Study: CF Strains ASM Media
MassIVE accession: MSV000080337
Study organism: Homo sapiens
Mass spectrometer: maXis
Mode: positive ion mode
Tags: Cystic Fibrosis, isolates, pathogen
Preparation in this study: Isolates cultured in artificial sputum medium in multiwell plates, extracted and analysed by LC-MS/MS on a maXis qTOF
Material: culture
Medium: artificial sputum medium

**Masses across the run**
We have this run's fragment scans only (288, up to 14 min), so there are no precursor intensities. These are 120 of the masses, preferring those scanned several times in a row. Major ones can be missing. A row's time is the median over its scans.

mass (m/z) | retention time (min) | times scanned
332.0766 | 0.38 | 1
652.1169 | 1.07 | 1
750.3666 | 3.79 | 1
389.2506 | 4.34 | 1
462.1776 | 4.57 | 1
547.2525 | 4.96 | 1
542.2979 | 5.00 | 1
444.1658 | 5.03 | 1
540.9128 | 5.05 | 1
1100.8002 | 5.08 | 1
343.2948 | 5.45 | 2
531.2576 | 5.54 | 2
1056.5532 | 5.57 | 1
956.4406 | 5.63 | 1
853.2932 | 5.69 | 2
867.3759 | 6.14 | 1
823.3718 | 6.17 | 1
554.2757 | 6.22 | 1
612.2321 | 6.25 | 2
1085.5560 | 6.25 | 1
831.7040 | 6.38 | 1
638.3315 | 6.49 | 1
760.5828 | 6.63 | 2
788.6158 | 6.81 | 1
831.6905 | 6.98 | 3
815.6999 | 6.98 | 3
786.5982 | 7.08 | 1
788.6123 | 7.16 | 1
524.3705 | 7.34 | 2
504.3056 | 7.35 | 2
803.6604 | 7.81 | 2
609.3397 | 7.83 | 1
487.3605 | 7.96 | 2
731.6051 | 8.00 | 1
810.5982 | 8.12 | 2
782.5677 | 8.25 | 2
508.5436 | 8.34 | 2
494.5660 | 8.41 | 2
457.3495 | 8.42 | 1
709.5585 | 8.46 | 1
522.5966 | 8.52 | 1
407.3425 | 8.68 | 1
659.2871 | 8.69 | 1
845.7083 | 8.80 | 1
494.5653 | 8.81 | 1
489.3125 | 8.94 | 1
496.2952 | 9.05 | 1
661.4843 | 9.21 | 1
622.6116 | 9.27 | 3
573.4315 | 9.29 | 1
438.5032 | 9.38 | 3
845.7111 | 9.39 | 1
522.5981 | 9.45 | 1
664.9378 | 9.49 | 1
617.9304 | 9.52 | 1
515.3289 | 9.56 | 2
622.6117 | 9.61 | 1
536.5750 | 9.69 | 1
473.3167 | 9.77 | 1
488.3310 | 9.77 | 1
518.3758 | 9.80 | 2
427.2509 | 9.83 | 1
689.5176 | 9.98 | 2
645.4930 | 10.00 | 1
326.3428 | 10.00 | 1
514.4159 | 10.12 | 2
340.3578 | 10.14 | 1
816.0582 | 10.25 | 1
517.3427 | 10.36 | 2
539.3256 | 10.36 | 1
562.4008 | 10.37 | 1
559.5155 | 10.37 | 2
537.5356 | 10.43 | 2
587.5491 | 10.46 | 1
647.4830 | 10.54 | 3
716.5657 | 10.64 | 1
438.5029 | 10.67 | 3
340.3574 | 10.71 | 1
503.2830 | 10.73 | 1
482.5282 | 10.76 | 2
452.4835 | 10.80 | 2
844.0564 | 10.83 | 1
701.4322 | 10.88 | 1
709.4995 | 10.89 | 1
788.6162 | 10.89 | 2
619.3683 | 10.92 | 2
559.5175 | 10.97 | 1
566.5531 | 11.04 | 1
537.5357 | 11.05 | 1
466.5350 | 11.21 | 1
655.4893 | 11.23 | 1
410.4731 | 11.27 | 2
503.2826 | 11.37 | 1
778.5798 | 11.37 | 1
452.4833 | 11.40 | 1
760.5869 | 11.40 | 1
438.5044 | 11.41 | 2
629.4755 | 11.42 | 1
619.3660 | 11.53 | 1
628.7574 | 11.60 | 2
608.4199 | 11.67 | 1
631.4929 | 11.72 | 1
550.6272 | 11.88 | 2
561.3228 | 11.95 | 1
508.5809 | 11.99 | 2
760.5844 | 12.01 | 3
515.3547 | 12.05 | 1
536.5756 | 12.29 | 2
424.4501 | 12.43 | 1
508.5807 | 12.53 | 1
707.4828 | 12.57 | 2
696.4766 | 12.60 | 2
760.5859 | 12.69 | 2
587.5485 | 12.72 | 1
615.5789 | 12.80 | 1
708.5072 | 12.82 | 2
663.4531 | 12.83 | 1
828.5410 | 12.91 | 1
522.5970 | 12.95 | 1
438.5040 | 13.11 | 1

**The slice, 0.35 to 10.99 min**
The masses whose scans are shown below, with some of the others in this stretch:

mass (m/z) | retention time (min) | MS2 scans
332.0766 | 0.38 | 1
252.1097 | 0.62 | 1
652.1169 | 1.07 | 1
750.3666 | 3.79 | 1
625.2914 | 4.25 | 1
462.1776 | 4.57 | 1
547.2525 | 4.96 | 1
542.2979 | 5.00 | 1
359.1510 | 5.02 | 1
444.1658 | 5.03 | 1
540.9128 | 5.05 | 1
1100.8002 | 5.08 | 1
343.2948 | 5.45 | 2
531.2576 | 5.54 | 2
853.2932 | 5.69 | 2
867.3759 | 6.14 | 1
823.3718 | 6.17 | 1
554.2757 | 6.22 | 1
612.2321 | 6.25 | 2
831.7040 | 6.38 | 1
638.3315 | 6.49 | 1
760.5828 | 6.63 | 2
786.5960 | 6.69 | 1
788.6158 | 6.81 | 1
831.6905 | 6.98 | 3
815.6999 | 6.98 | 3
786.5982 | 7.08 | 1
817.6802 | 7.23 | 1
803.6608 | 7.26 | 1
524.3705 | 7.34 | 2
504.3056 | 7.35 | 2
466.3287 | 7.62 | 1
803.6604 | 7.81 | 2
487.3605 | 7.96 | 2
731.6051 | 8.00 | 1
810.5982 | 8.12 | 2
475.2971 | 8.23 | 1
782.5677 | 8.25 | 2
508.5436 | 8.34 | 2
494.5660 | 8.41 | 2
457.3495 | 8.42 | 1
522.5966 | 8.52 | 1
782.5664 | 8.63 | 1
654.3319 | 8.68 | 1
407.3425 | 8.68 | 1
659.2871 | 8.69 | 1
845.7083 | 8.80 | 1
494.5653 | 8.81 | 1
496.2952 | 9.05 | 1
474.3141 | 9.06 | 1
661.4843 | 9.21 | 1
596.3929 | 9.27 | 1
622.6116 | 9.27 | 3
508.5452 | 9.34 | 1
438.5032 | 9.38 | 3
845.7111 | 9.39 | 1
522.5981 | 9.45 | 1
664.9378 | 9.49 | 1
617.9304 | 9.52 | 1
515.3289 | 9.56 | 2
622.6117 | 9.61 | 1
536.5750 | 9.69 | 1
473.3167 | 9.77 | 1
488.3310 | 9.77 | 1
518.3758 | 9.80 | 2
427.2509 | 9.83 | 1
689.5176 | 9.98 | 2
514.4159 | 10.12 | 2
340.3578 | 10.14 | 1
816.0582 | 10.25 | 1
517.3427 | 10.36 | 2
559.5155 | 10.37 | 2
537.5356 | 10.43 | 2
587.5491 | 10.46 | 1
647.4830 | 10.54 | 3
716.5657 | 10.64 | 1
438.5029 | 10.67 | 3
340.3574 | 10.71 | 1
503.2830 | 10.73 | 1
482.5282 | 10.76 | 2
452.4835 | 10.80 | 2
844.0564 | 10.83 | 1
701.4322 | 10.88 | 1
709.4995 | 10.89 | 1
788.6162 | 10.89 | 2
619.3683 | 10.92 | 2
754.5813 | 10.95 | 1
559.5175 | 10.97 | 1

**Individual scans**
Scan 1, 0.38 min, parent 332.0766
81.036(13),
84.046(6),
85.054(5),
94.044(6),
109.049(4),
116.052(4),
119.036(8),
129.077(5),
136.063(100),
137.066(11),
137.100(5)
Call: Tentatively Deoxyadenosine monophosphate, Nc1ncnc2c1ncn2C1CC(O)C(COP(=O)(O)O)O1 or a related isomer (C10H14N5O6P, [M+H]+). Estimated probability 0.64.
Annotated peaks: 129.077: C4H9N4O+
Structure candidates for C10H14N5O6P [M+H]+, most likely first: Deoxyadenosine monophosphate, Nc1ncnc2c1ncn2C1CC(O)C(COP(=O)(O)O)O1: 0.37; Nc1ncc2ncn(C3CC(O)C(COP(=O)(O)O)O3)c2n1: 0.04; other: 0.59

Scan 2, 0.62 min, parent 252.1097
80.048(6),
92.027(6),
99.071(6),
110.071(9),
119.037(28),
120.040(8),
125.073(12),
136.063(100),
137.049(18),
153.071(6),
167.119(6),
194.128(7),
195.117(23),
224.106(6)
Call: [M+H]+ of C10H13N5O3; best candidate, uncertain: Deoxyadenosine, Nc1ncnc2c1ncn2C1CC(O)C(CO)O1. A better scan would help confirm this. Estimated probability 0.56.
Annotated peaks: 110.071: C5H8N3+
Structure candidates for C10H13N5O3 [M+H]+, most likely first: Deoxyadenosine, Nc1ncnc2c1ncn2C1CC(O)C(CO)O1: 0.56; 5'-deoxyadenosine, CC1OC(n2cnc3c(N)ncnc32)C(O)C1O: 0.04; cordycepin, Nc1ncnc2c1ncn2C1OC(CO)CC1O: 0.03; other: 0.37

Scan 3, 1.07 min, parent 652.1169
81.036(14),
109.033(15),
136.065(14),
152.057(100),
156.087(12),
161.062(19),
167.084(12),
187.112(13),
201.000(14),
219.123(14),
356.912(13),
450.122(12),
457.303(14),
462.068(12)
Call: Ion C20H28N7O14P2+, likely [M+H]+ of C20H27N7O14P2; structure open. Estimated probability 0.74. Likely class: Pyrimidine nucleotides.
Annotated peaks: 156.087: C5H10N5O+
Structure candidates for C20H27N7O14P2 [M+H]+, most likely first: Cc1cn(C2CC(O)C(COP(=O)(O)OC3CC(n4cnc5c(=O)[nH]c(N)nc54)OC3COP(=O)(O)O)O2)c(=O)[nH]c1=O: 0.38; Cc1cn(C2CC(OP(=O)(O)OCC3OC(n4cnc5c(=O)[nH]c(N)nc54)CC3OP(=O)(O)O)C(CO)O2)c(=O)[nH]c1=O: 0.05; Cc1cn(C2CC(O)C(C(OP(=O)(O)O)C3CC(n4cnc5c(=O)[nH]c(N)nc54)OC3COP(=O)(O)O)O2)c(=O)[nH]c1=O: 0.04; Cc1cn(C2CC(OP(=O)(O)O)C(COP(=O)(O)O)(CC3OC(n4cnc5c(=O)[nH]c(N)nc54)CC3O)O2)c(=O)[nH]c1=O: 0.03; other: 0.50

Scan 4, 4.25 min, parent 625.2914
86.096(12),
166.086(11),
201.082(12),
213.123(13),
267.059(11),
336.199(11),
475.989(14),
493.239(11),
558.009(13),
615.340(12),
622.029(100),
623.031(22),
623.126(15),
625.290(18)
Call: Fragments with one fitting formula: 86.096 C5H12N+.

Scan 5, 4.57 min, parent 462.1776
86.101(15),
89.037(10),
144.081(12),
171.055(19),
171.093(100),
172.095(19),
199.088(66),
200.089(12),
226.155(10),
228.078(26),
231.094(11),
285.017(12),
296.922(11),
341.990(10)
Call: Ion formula probably C24H24N5O5+.

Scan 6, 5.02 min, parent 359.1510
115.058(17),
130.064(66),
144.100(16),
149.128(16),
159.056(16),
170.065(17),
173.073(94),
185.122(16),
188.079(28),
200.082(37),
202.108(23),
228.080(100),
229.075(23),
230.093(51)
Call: Tentatively Fumiquinazoline F, CC1N=C(O)C(Cc2c[nH]c3ccccc23)n2c1nc1ccccc1c2=O or a related isomer (C21H18N4O2, [M+H]+). Estimated probability 0.56. Likely class: Diazanaphthalenes.
Annotated peaks: 130.064: C9H8N+; 159.056: C9H7N2O+; 200.082: C11H10N3O+; 228.080: C17H10N+; 229.075: C16H9N2+; 230.093: C12H12N3O2+
Structure candidates for C21H18N4O2 [M+H]+, most likely first: Fumiquinazoline F, CC1N=C(O)C(Cc2c[nH]c3ccccc23)n2c1nc1ccccc1c2=O: 0.46; CC1NC(=O)C(Cn2ccc3ccccc32)n2c1nc1ccccc1c2=O: 0.07; CC1c2nc3ccccc3c(=O)n2CC(=O)N1Cc1c[nH]c2ccccc12: 0.05; CC1C(=O)NC(Cc2c[nH]c3ccccc23)c2nc3ccccc3c(=O)n21: 0.04; other: 0.38

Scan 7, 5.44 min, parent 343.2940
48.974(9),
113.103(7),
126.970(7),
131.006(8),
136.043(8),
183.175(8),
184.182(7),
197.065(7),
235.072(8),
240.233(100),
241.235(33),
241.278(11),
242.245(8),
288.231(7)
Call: Ion formula probably C19H39N2O3+. Estimated probability 0.90. Likely class: Carboxylic acids and derivatives.
Annotated peaks: 183.175: C12H23O+; 240.233: C15H30NO+

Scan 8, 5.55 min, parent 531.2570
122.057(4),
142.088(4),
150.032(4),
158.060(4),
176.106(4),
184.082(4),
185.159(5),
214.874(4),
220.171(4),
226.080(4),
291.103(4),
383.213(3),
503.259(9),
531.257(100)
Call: Mass differences fit CO to 503.259.

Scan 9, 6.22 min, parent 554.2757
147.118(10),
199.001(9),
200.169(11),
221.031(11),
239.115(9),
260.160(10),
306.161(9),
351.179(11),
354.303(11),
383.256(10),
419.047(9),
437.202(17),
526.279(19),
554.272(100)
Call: Mass differences fit CO to 526.279. Fragments with one fitting formula: 147.118 C11H15+.

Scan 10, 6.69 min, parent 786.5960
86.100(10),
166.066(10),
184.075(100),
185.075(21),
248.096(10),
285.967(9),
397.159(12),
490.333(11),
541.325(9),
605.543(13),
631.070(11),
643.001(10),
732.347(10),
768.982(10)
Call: Ion formula probably C44H85NO8P+. Estimated probability 0.53.
Annotated peaks: 166.066: C12H8N+; 184.075: C12H10NO+; 490.333: C25H49NO6P+

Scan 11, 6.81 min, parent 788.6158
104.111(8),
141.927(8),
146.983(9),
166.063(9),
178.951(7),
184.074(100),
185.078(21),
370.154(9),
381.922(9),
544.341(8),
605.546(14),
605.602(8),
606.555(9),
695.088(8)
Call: Probably PC 36:1, C44H86NO8P, as [M+H]+. Estimated probability 0.74.
Annotated peaks: 166.063: C5H13NO3P+; 606.555: C35H77NO4P+

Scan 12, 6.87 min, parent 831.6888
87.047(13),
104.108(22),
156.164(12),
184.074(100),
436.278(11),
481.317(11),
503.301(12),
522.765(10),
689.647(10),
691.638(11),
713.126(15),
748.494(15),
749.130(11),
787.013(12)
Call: A weak lead: SM 42:1;O3, C47H95N2O7P, [M+H]+. A better scan would help confirm this. Estimated probability 0.69.
Annotated peaks: 104.108: C5H14NO+; 184.074: C5H15NO4P+

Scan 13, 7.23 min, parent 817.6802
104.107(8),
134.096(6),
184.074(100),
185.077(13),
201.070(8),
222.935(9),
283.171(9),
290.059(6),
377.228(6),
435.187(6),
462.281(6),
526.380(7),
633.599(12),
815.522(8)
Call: A weak lead: SM 41:1;O3, C46H93N2O7P, [M+H]+. Estimated probability 0.81.
Annotated peaks: 104.107: C5H14NO+; 134.096: C9H12N+; 184.074: C5H15NO4P+; 201.070: C16H9+; 283.171: C19H23O2+

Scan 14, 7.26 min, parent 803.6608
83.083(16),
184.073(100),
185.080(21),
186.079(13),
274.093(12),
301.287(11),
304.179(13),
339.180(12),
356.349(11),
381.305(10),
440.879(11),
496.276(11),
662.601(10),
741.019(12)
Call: Composition C45H92N2O7P+; not identified further. A better scan would help confirm this. Estimated probability 0.94.
Annotated peaks: 184.073: C5H15NO4P+; 185.080: C9H13O4+

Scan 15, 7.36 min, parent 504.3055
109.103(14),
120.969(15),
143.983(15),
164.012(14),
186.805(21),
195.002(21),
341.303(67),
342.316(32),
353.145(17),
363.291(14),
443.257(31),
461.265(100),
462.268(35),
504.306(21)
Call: Probably LPE 18:0, C23H48NO7P, as [M+Na]+. Estimated probability 0.79.
Annotated peaks: 120.969: C2H2O4P+; 195.002: C3H9NaO6P+; 341.303: C21H41O3+; 443.257: C21H41NaO6P+ (loss of C2H7NO); 461.265: C21H43NaO7P+ (loss of C2H5N); 504.306: C23H48NNaO7P+ (precursor)

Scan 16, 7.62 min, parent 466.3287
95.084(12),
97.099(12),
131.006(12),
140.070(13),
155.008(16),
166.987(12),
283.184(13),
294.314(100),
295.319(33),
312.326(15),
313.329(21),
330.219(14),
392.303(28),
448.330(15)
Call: Probably LPE O-18:1, C23H48NO6P, as [M+H]+.

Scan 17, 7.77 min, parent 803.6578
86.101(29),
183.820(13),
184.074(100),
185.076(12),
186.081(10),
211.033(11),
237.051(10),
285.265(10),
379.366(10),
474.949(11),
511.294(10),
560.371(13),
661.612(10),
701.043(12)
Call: Ion formula probably C45H92N2O7P+. A better scan would help confirm this.

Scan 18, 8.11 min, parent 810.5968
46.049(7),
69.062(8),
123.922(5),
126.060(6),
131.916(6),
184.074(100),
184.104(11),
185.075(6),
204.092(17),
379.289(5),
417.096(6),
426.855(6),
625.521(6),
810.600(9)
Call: Ion C46H85NO8P+, likely [M+H]+ of C46H84NO8P; structure open. Estimated probability 0.74. Likely class: Glycerophospholipids.

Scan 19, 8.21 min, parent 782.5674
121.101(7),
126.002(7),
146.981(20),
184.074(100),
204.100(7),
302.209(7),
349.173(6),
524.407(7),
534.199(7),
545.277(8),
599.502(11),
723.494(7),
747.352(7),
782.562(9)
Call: Probably PC 36:4, C44H80NO8P, as [M+H]+. Estimated probability 0.90.
Annotated peaks: 121.101: C9H13+; 524.407: C27H59NO6P+; 599.502: C39H67O4+; 723.494: C41H72O8P+ (loss of C3H9N); 782.562: C44H81NO8P+ (precursor)

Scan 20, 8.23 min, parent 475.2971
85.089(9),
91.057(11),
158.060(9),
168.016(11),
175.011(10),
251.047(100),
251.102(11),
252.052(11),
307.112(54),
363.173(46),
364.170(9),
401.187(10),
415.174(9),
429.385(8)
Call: Ion formula probably C28H44O4P+. Estimated probability 0.67. Likely class: Organic phosphoric acids and derivatives.
Annotated peaks: 307.112: C16H20O4P+; 363.173: C20H28O4P+
Structure candidates for C28H43O4P [M+H]+, most likely first: CC(C)(C)CC(C)(C)c1ccc(OP(=O)(O)Oc2ccc(C(C)(C)CC(C)(C)C)cc2)cc1: 0.29; bis(4-tert-butylphenyl) 2-ethylhexyl phosphate, CCCCC(CC)COP(=O)(Oc1ccc(C(C)(C)C)cc1)Oc1ccc(C(C)(C)C)cc1: 0.09; 2-hexyldecyl diphenyl phosphate, CCCCCCCCC(CCCCCC)COP(=O)(Oc1ccccc1)Oc1ccccc1: 0.04; other: 0.58

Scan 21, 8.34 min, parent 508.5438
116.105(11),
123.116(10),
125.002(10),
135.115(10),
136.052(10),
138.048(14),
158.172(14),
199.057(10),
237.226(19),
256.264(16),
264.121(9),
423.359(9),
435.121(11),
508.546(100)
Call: Ion formula probably C34H70NO+. A better scan would help confirm this.

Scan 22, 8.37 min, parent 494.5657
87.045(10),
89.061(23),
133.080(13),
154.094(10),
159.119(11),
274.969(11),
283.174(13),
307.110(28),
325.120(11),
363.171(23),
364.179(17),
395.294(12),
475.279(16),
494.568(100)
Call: Ion formula probably C34H72N+. A better scan would help confirm this. Some main peaks are unassigned, so the spectrum may be mixed.

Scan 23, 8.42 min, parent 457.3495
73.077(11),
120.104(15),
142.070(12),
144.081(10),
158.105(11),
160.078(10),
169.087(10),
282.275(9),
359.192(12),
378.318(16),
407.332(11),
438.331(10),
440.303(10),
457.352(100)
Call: Fragments with one fitting formula: 144.081 C10H10N+, 73.077 C3H9N2+.

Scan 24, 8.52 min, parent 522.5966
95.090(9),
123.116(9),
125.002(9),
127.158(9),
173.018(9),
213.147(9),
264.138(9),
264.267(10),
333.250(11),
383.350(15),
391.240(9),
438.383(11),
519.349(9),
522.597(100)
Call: Ion formula probably C36H76N+.

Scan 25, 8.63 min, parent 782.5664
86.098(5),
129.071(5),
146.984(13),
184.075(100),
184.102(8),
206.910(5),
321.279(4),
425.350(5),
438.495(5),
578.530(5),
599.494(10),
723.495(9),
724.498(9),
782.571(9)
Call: Probably PC 36:4, C44H80NO8P, as [M+H]+. Estimated probability 0.77.
Annotated peaks: 86.098: C5H12N+; 129.071: C10H9+; 146.984: C4H4O4P+; 321.279: C21H37O2+; 723.495: C41H72O8P+ (loss of C3H9N); 782.571: C44H81NO8P+ (precursor)

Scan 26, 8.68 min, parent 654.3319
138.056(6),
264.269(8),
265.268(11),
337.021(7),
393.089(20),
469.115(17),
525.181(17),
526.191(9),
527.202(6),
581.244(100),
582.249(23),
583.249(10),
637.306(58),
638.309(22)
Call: Ion formula probably C33H54NO8P2+. The call may need more than this one scan. Estimated probability 0.67.
Annotated peaks: 264.269: C18H34N+; 469.115: C21H27O8P2+; 525.181: C25H35O8P2+; 581.244: C29H43O8P2+ (loss of C4H11N); 637.306: C33H51O8P2+ (loss of NH3)
Structure candidates for C33H50O8P2 [M+NH4]+, most likely first: CC(C)(C)c1ccc(OP2(=O)OCC3(CO2)COP(=O)(Oc2ccc(C(C)(C)C)cc2C(C)(C)C)OC3)c(C(C)(C)C)c1: 0.34; other: 0.66

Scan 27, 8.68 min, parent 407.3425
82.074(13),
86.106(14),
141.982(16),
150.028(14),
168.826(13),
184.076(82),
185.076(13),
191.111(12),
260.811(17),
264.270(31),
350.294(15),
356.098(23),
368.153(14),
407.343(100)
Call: No confident match or formula.

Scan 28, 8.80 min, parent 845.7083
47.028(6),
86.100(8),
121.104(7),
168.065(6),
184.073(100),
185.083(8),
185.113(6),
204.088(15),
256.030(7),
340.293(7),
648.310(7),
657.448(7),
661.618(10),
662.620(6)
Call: Probably PC O-40:2, C48H94NO7P, as [M+NH4]+. Estimated probability 0.74.
Annotated peaks: 168.065: C8H10NO3+; 184.073: C5H15NO4P+; 661.618: C43H81O4+

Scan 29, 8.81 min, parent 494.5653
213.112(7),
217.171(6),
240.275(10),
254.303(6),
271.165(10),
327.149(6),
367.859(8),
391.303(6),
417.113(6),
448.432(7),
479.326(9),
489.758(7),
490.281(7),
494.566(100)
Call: Ion formula probably C34H72N+. A better scan would help confirm this.

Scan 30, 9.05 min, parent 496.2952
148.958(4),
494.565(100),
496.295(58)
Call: Ion formula probably C28H44NNaO3P+. This ion alone may not settle the call. Some main peaks are unassigned, so the spectrum may be mixed.

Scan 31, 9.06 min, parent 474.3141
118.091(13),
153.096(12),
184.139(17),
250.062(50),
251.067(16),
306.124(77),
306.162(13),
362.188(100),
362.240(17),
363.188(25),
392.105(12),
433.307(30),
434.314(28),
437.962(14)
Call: Ion formula probably C28H45NO3P+. Estimated probability 0.71. Likely class: Benzene and substituted derivatives. A better scan would help confirm this.
Annotated peaks: 250.062: C12H13NO3P+; 306.124: C16H21NO3P+; 362.188: C20H29NO3P+
Structure candidates for C28H44NO3P [M+H]+, most likely first: CC(C)(C)c1ccc(OP(N)(=O)Oc2ccc(C(C)(C)C)cc2C(C)(C)C)c(C(C)(C)C)c1 (in silico): 0.11; other: 0.89

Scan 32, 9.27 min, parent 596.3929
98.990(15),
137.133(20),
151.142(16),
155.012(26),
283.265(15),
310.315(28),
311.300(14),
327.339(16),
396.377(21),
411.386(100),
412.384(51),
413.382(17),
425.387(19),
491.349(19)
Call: A weak lead: PS O-23:0, C29H58NO9P, [M+H]+. Estimated probability 0.57.
Annotated peaks: 137.133: C10H17+; 283.265: C18H35O2+; 411.386: C26H51O3+; 491.349: C26H52O6P+

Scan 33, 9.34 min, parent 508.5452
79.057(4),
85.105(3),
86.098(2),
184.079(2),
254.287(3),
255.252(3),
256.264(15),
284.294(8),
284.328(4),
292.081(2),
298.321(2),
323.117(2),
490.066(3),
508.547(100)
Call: Ion formula probably C34H70NO+.

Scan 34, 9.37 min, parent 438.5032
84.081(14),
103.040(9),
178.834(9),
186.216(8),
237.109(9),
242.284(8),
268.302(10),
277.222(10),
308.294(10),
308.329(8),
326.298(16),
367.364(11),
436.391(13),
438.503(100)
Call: Ion formula probably C30H64N+. A better scan would help confirm this.

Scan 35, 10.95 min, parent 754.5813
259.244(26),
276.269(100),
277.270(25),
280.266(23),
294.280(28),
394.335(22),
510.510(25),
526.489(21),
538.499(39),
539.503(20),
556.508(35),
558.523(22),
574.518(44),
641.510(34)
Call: Probably HexCer 37:3;O3, C43H79NO9, as [M+H]+. Estimated probability 0.74.
Annotated peaks: 259.244: C19H31+; 276.269: C19H34N+; 294.280: C19H36NO+; 394.335: C24H44NO3+; 556.508: C37H66NO2+; 558.523: C37H68NO2+; 574.518: C37H68NO3+; 641.510: C41H69O5+

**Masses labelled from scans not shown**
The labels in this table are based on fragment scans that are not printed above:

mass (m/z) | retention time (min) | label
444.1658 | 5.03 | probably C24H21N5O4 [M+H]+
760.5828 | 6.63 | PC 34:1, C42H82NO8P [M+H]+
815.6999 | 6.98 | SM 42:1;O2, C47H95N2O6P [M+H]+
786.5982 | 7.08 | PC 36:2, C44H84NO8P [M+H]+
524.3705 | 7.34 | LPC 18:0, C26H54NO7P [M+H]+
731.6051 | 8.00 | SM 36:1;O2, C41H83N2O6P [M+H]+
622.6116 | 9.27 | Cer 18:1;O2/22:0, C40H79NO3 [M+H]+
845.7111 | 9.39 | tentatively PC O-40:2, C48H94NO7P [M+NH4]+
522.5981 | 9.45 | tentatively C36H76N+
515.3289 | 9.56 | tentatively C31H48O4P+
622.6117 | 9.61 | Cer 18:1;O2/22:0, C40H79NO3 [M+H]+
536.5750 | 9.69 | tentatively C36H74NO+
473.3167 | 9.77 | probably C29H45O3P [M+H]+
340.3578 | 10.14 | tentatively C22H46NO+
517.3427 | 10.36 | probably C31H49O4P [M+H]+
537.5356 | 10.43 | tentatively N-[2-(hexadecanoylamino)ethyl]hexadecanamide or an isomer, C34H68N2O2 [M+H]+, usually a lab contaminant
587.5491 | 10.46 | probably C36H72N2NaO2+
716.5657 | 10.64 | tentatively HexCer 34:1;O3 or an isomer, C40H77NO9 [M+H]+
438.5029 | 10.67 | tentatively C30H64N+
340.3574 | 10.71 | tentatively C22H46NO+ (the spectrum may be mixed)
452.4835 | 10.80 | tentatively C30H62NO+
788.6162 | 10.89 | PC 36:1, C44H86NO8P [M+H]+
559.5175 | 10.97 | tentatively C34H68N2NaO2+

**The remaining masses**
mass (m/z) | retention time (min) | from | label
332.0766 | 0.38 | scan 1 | tentatively Deoxyadenosine monophosphate or an isomer, C10H14N5O6P [M+H]+
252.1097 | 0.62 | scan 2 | tentatively Deoxyadenosine, C10H13N5O3 [M+H]+
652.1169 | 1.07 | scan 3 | probably C20H27N7O14P2 [M+H]+
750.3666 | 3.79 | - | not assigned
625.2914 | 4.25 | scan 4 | not assigned
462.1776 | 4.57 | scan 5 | tentatively C24H24N5O5+
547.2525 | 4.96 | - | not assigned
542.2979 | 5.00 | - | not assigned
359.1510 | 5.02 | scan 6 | tentatively Fumiquinazoline F or an isomer, C21H18N4O2 [M+H]+
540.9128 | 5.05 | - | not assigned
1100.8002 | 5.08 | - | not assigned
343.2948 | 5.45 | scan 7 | tentatively C19H39N2O3+
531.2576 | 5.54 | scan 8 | not assigned
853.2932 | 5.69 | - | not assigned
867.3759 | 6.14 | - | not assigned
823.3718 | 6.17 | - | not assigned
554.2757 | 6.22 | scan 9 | not assigned
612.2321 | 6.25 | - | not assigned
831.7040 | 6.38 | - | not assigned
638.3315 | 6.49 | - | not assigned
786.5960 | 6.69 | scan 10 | tentatively C44H85NO8P+
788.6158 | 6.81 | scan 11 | likely PC 36:1, C44H86NO8P [M+H]+
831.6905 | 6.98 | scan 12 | tentatively SM 42:1;O3, C47H95N2O7P [M+H]+
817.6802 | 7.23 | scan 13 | tentatively SM 41:1;O3, C46H93N2O7P [M+H]+
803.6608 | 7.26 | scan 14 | probably C45H92N2O7P+
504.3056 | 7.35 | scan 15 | likely LPE 18:0, C23H48NO7P [M+Na]+
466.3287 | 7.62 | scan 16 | likely LPE O-18:1, C23H48NO6P [M+H]+
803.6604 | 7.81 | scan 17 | tentatively C45H92N2O7P+
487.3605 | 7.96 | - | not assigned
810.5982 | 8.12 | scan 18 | probably C46H84NO8P [M+H]+
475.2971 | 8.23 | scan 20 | tentatively C28H44O4P+
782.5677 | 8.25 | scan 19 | likely PC 36:4, C44H80NO8P [M+H]+
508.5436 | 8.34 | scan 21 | tentatively C34H70NO+
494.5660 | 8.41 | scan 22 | tentatively C34H72N+ (the spectrum may be mixed)
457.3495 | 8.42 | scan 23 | not assigned
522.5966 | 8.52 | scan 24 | tentatively C36H76N+
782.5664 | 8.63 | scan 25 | likely PC 36:4, C44H80NO8P [M+H]+
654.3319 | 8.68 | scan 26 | tentatively C33H54NO8P2+
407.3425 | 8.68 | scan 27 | not assigned
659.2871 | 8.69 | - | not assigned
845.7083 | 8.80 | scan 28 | likely PC O-40:2, C48H94NO7P [M+NH4]+
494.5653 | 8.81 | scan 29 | tentatively C34H72N+
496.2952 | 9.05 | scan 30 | tentatively C28H44NNaO3P+ (the spectrum may be mixed)
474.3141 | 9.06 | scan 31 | tentatively C28H45NO3P+
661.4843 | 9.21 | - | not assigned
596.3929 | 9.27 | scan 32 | tentatively PS O-23:0, C29H58NO9P [M+H]+
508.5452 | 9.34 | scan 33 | tentatively C34H70NO+
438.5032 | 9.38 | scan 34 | tentatively C30H64N+
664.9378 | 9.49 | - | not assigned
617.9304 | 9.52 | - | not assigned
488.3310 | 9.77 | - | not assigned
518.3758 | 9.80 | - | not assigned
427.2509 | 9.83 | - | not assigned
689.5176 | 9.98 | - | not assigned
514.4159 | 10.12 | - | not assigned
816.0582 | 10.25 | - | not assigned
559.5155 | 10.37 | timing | probably [M+Na]+ of the molecule that gives 537.5356 (tentatively N-[2-(hexadecanoylamino)ethyl]hexadecanamide or an isomer), usually a lab contaminant
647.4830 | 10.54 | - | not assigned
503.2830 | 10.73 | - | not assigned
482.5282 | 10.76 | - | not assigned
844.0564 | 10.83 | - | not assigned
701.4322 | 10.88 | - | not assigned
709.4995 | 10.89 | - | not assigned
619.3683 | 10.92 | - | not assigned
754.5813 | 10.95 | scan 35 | likely HexCer 37:3;O3, C43H79NO9 [M+H]+

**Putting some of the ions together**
- At 10.43 min, 2 masses probably come from one molecule, tentatively N-[2-(hexadecanoylamino)ethyl]hexadecanamide or an isomer (C34H68N2O2), usually a lab contaminant: 537.5356 [M+H]+ and 559.5155 [M+Na]+.